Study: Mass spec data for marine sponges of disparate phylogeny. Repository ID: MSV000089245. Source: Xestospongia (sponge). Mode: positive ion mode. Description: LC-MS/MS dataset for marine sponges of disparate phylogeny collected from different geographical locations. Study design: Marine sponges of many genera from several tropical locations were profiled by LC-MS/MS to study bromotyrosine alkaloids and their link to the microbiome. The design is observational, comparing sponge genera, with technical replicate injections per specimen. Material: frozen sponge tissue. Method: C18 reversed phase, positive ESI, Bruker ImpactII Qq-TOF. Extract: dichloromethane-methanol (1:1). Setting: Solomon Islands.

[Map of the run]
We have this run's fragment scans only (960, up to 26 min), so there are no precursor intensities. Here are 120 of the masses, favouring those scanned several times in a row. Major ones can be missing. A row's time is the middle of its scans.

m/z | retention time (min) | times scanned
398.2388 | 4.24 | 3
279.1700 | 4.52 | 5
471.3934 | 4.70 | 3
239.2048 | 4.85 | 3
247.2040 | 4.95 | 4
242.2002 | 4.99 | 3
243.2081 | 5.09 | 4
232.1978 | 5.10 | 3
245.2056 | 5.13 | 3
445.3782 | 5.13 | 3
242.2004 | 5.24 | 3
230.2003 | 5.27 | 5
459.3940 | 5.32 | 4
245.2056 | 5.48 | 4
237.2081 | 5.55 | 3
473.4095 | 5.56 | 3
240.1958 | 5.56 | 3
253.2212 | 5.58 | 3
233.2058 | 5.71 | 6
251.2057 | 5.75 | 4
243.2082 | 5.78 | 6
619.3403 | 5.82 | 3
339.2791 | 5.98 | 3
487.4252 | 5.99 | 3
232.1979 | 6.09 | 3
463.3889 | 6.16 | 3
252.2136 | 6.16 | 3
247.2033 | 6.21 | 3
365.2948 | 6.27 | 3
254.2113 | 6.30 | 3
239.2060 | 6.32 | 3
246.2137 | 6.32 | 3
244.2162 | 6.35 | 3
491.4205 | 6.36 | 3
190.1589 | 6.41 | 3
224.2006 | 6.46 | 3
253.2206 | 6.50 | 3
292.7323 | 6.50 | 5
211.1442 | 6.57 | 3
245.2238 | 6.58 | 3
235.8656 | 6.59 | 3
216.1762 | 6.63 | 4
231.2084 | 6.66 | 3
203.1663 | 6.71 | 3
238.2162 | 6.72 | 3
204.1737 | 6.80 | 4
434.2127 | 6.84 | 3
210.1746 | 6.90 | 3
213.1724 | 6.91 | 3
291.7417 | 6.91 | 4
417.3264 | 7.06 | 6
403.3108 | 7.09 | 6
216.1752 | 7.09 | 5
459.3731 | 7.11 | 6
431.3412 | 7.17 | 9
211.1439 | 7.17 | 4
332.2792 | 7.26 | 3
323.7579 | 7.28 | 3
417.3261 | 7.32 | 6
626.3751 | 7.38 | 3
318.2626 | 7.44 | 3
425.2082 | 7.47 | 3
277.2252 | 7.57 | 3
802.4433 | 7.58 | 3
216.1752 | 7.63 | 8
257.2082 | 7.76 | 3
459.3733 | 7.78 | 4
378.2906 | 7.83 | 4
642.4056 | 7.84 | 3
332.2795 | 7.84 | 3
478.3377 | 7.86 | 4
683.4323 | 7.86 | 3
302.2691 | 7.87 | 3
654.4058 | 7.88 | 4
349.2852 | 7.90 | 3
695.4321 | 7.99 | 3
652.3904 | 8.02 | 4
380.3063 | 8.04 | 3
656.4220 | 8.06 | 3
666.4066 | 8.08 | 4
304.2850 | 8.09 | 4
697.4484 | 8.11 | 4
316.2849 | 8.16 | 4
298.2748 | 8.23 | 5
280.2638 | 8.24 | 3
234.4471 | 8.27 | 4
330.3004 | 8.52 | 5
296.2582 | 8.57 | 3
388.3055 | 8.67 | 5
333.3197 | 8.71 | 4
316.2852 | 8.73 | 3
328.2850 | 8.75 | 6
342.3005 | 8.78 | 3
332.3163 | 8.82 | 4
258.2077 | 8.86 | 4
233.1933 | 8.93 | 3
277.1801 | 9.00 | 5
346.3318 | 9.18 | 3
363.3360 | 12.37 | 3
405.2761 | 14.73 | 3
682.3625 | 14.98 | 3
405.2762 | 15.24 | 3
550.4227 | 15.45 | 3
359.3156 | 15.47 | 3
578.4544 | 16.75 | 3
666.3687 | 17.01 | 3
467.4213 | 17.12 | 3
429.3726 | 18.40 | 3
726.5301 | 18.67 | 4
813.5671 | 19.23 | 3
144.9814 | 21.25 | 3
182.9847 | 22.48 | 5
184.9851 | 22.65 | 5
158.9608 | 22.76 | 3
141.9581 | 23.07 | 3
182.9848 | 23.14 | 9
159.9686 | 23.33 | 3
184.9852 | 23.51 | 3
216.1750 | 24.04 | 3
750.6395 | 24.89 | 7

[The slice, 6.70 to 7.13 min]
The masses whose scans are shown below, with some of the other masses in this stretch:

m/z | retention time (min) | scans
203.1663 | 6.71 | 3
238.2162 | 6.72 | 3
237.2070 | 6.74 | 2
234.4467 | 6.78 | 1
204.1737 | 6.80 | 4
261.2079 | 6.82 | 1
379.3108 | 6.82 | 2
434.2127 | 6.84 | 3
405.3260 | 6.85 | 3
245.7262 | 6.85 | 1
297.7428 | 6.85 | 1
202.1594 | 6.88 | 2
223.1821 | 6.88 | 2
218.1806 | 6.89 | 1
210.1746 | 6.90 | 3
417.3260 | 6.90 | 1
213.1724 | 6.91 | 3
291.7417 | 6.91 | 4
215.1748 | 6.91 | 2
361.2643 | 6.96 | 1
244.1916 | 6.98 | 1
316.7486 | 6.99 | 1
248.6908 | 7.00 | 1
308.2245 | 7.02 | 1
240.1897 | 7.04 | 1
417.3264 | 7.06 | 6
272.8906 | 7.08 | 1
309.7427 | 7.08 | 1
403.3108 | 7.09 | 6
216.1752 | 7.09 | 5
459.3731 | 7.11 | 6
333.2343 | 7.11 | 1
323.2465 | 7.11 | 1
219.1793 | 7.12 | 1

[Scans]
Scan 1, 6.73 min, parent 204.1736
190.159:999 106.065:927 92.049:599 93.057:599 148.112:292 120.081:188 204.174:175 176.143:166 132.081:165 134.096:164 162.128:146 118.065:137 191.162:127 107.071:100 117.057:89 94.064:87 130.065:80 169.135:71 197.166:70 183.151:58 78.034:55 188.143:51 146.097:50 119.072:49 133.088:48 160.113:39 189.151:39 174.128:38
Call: Composition C14H22N+; not identified further. May be an in-source fragment. Confidence 0.91.
Fragment ions: 78.034: C5H4N+ | 92.049: C6H6N+ | 94.064: C6H8N+ | 106.065: C7H8N+ (loss of C7H14) | 118.065: C8H8N+ (loss of C6H14)

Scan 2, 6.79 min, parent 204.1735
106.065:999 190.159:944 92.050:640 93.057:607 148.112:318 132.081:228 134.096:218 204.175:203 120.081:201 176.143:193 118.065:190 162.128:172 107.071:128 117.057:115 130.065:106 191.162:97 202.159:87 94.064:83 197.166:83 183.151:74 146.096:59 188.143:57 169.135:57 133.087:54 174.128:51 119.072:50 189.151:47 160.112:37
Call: Composition C14H22N+; not identified further. Confidence 0.91.
Fragment ions: 92.050: C6H6N+ | 94.064: C6H8N+ | 106.065: C7H8N+ (loss of C7H14) | 118.065: C8H8N+ (loss of C6H14)

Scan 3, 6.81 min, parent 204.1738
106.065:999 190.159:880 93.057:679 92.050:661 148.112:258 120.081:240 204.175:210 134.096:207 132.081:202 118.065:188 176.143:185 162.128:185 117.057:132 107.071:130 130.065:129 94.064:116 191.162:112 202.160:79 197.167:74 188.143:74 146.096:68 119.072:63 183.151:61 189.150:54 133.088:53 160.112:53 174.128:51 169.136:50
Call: Composition C14H22N+; not identified further. Confidence 0.91. Likely class: Pyridines and derivatives.
Fragment ions: 92.050: C6H6N+ | 94.064: C6H8N+ | 106.065: C7H8N+ (loss of C7H14) | 118.065: C8H8N+ (loss of C6H14)

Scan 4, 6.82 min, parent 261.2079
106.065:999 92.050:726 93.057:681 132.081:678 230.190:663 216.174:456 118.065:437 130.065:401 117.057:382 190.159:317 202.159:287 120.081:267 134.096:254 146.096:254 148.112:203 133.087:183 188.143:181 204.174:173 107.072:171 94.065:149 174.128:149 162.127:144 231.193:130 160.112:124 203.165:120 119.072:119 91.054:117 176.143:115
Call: Small ions: 118.065 C8H8N+, 106.065 C7H8N+, 94.065 C6H8N+, 92.050 C6H6N+. No confident formula. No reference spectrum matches.

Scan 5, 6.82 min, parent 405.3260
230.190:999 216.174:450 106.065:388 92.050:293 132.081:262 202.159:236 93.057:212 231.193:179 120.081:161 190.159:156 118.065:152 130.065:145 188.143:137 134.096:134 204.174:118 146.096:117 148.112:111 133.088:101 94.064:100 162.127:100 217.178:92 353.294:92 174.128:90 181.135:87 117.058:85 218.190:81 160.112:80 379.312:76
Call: Best ion formula, uncertain: C28H41N2+. Confidence 0.51.
Fragment ions: 92.050: C6H6N+ | 94.064: C6H8N+ | 106.065: C7H8N+ | 118.065: C8H8N+ | 353.294: C24H37N2+ (loss of C4H4) | 379.312: C26H39N2+ (loss of C2H2)

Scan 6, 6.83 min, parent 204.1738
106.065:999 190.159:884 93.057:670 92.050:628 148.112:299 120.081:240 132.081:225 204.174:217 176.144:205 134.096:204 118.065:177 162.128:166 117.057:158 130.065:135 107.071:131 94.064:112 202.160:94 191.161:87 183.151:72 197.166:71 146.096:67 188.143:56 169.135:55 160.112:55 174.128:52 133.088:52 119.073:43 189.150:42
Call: Composition C14H22N+; not identified further. Confidence 0.91.
Fragment ions: 92.050: C6H6N+ | 94.064: C6H8N+ | 106.065: C7H8N+ (loss of C7H14) | 118.065: C8H8N+ (loss of C6H14)

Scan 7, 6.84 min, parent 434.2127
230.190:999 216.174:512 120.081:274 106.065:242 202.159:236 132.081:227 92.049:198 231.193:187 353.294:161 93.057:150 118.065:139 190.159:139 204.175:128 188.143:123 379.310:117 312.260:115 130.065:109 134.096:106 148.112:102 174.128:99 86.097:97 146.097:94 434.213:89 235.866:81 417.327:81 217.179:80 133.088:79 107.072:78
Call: Small ions: 118.065 C8H8N+, 106.065 C7H8N+, 92.049 C6H6N+, 86.097 C5H12N+. Tentative formulas, best first: C30H28NO2+ 0.16. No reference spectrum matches.

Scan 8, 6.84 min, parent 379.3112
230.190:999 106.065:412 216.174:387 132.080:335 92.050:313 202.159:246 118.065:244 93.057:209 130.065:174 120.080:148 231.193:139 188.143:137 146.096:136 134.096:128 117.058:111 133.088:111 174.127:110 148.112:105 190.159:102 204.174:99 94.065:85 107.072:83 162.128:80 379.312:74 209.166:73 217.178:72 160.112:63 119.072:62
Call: Best ion formula, uncertain: C26H39N2+. This ion alone may not settle the call. Confidence 0.75.
Fragment ions: 92.050: C6H6N+ | 94.065: C6H8N+ | 106.065: C7H8N+ | 118.065: C8H8N+ | 379.312: C26H39N2+ precursor

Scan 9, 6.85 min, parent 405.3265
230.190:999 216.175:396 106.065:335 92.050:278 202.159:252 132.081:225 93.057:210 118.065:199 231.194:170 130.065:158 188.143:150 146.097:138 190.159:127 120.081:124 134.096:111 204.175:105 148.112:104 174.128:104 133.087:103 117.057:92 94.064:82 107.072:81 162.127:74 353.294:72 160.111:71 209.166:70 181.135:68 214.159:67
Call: Best ion formula, uncertain: C28H41N2+. Confidence 0.51.
Fragment ions: 92.050: C6H6N+ | 94.064: C6H8N+ | 106.065: C7H8N+ | 118.065: C8H8N+ | 214.159: C15H20N+ | 353.294: C24H37N2+ (loss of C4H4)

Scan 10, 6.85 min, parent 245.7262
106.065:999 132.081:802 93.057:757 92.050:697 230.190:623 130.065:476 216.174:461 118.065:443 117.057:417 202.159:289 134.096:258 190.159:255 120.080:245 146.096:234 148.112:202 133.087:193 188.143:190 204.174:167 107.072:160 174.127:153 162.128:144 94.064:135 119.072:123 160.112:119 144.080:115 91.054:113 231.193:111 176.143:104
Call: No confident formula. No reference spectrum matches.

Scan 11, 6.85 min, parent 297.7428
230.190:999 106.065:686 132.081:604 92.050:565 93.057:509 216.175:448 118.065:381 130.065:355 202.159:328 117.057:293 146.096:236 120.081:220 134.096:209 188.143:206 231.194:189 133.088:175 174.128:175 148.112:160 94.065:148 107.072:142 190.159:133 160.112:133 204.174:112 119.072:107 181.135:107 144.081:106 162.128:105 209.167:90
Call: Small ions: 92.050 C6H6N+. No confident formula. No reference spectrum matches.

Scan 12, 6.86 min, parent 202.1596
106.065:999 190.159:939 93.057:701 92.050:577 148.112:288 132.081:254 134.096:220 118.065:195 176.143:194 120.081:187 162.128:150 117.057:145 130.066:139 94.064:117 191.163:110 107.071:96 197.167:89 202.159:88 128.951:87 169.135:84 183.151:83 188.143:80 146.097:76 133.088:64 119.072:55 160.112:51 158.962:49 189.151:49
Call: Ion C14H20N+, likely [M+H]+ of C14H19N; structure open. Confidence 0.75.
Fragment ions: 92.050: C6H6N+ | 94.064: C6H8N+ | 106.065: C7H8N+ (loss of C7H12) | 118.065: C8H8N+ (loss of C6H12)

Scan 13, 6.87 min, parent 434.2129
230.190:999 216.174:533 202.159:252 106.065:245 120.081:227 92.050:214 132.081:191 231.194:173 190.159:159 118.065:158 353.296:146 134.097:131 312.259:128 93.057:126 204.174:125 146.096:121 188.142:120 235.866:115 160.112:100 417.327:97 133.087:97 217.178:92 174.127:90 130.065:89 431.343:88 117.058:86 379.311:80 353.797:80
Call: Small ions: 118.065 C8H8N+, 106.065 C7H8N+, 92.050 C6H6N+. Tentative formulas, best first: C30H28NO2+ 0.13. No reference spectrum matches.

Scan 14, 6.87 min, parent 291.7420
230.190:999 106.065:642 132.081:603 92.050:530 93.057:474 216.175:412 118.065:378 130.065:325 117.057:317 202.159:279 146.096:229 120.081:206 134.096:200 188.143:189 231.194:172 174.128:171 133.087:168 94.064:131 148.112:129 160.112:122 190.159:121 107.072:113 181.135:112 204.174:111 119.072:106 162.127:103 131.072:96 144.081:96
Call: No confident formula. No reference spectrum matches.

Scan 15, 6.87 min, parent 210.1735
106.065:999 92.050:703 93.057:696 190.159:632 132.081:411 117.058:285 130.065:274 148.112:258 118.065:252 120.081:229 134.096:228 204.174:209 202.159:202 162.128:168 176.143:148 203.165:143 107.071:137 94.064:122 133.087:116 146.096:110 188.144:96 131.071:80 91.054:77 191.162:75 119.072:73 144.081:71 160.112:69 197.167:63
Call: No confident formula. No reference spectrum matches.

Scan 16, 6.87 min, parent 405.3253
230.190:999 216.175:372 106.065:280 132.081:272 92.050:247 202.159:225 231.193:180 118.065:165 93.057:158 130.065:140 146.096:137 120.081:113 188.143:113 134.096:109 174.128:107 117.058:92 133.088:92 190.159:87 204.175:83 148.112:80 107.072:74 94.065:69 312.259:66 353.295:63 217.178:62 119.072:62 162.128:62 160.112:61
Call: Best ion formula, uncertain: C28H41N2+. Confidence 0.51.
Fragment ions: 92.050: C6H6N+ | 94.065: C6H8N+ | 106.065: C7H8N+ | 118.065: C8H8N+ | 353.295: C24H37N2+ (loss of C4H4)

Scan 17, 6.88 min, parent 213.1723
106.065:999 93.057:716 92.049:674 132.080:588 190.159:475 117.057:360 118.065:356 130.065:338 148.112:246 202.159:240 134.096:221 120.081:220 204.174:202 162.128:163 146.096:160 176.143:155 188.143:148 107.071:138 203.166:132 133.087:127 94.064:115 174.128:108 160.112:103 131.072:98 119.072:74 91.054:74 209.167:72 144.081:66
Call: No confident formula. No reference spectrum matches.

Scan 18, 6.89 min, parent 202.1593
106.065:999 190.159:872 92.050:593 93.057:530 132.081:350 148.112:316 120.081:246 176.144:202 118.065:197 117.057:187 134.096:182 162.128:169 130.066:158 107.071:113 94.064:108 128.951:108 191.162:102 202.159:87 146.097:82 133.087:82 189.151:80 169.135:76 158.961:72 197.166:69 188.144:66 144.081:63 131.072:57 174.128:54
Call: Ion C14H20N+, likely [M+H]+ of C14H19N; structure open. Confidence 0.75. Likely class: Pyridines and derivatives.
Fragment ions: 92.050: C6H6N+ | 94.064: C6H8N+ | 106.065: C7H8N+ (loss of C7H12) | 118.065: C8H8N+ (loss of C6H12)

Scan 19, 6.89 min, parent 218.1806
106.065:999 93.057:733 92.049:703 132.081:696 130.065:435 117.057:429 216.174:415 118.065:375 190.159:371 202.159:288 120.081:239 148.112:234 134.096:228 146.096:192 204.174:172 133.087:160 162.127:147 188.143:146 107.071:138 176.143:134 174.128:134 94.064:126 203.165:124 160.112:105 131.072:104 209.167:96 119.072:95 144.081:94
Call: No confident formula. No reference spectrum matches.

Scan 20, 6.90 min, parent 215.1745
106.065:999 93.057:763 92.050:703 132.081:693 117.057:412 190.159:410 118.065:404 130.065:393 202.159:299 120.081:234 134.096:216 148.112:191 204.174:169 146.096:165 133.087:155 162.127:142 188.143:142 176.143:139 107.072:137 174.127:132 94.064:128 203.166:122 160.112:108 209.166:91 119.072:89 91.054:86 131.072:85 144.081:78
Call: Best ion formula, uncertain: C11H23N2O2+. Confidence 0.50.
Fragment ions: 91.054: C7H7+ | 92.050: C6H6N+ | 94.064: C6H8N+ | 106.065: C7H8N+ | 118.065: C8H8N+

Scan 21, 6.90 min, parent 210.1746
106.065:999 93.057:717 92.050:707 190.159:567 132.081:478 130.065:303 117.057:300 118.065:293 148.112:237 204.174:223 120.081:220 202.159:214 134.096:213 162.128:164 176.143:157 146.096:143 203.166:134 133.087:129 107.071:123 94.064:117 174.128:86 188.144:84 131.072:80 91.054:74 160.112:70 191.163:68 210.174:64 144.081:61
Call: No confident formula. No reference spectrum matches.

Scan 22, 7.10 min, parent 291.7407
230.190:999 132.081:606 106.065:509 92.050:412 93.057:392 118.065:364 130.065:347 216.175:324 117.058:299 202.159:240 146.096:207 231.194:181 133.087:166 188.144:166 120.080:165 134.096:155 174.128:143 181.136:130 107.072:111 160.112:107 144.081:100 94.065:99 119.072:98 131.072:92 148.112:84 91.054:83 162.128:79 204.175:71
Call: Small ions: 91.054 C7H7+. No confident formula. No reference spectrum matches.

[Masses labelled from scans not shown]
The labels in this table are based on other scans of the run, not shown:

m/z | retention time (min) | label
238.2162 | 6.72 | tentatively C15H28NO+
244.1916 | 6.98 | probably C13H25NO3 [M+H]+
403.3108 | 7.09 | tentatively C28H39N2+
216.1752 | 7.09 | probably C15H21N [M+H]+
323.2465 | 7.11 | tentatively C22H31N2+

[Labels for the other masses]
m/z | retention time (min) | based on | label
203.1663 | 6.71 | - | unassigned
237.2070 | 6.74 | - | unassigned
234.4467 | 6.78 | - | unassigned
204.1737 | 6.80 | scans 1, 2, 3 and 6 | C14H22N+
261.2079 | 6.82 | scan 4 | unassigned
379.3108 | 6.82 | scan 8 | tentatively C26H39N2+
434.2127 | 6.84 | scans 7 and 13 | unassigned
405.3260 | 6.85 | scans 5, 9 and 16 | tentatively C28H41N2+
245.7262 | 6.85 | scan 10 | unassigned
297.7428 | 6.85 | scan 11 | unassigned
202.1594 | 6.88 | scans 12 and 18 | probably C14H19N [M+H]+
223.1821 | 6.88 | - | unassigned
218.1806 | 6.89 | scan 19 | unassigned
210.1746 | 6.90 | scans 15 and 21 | unassigned
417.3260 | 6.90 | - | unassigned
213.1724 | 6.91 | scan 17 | unassigned
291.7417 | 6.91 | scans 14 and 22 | unassigned
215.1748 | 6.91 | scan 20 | tentatively C11H23N2O2+
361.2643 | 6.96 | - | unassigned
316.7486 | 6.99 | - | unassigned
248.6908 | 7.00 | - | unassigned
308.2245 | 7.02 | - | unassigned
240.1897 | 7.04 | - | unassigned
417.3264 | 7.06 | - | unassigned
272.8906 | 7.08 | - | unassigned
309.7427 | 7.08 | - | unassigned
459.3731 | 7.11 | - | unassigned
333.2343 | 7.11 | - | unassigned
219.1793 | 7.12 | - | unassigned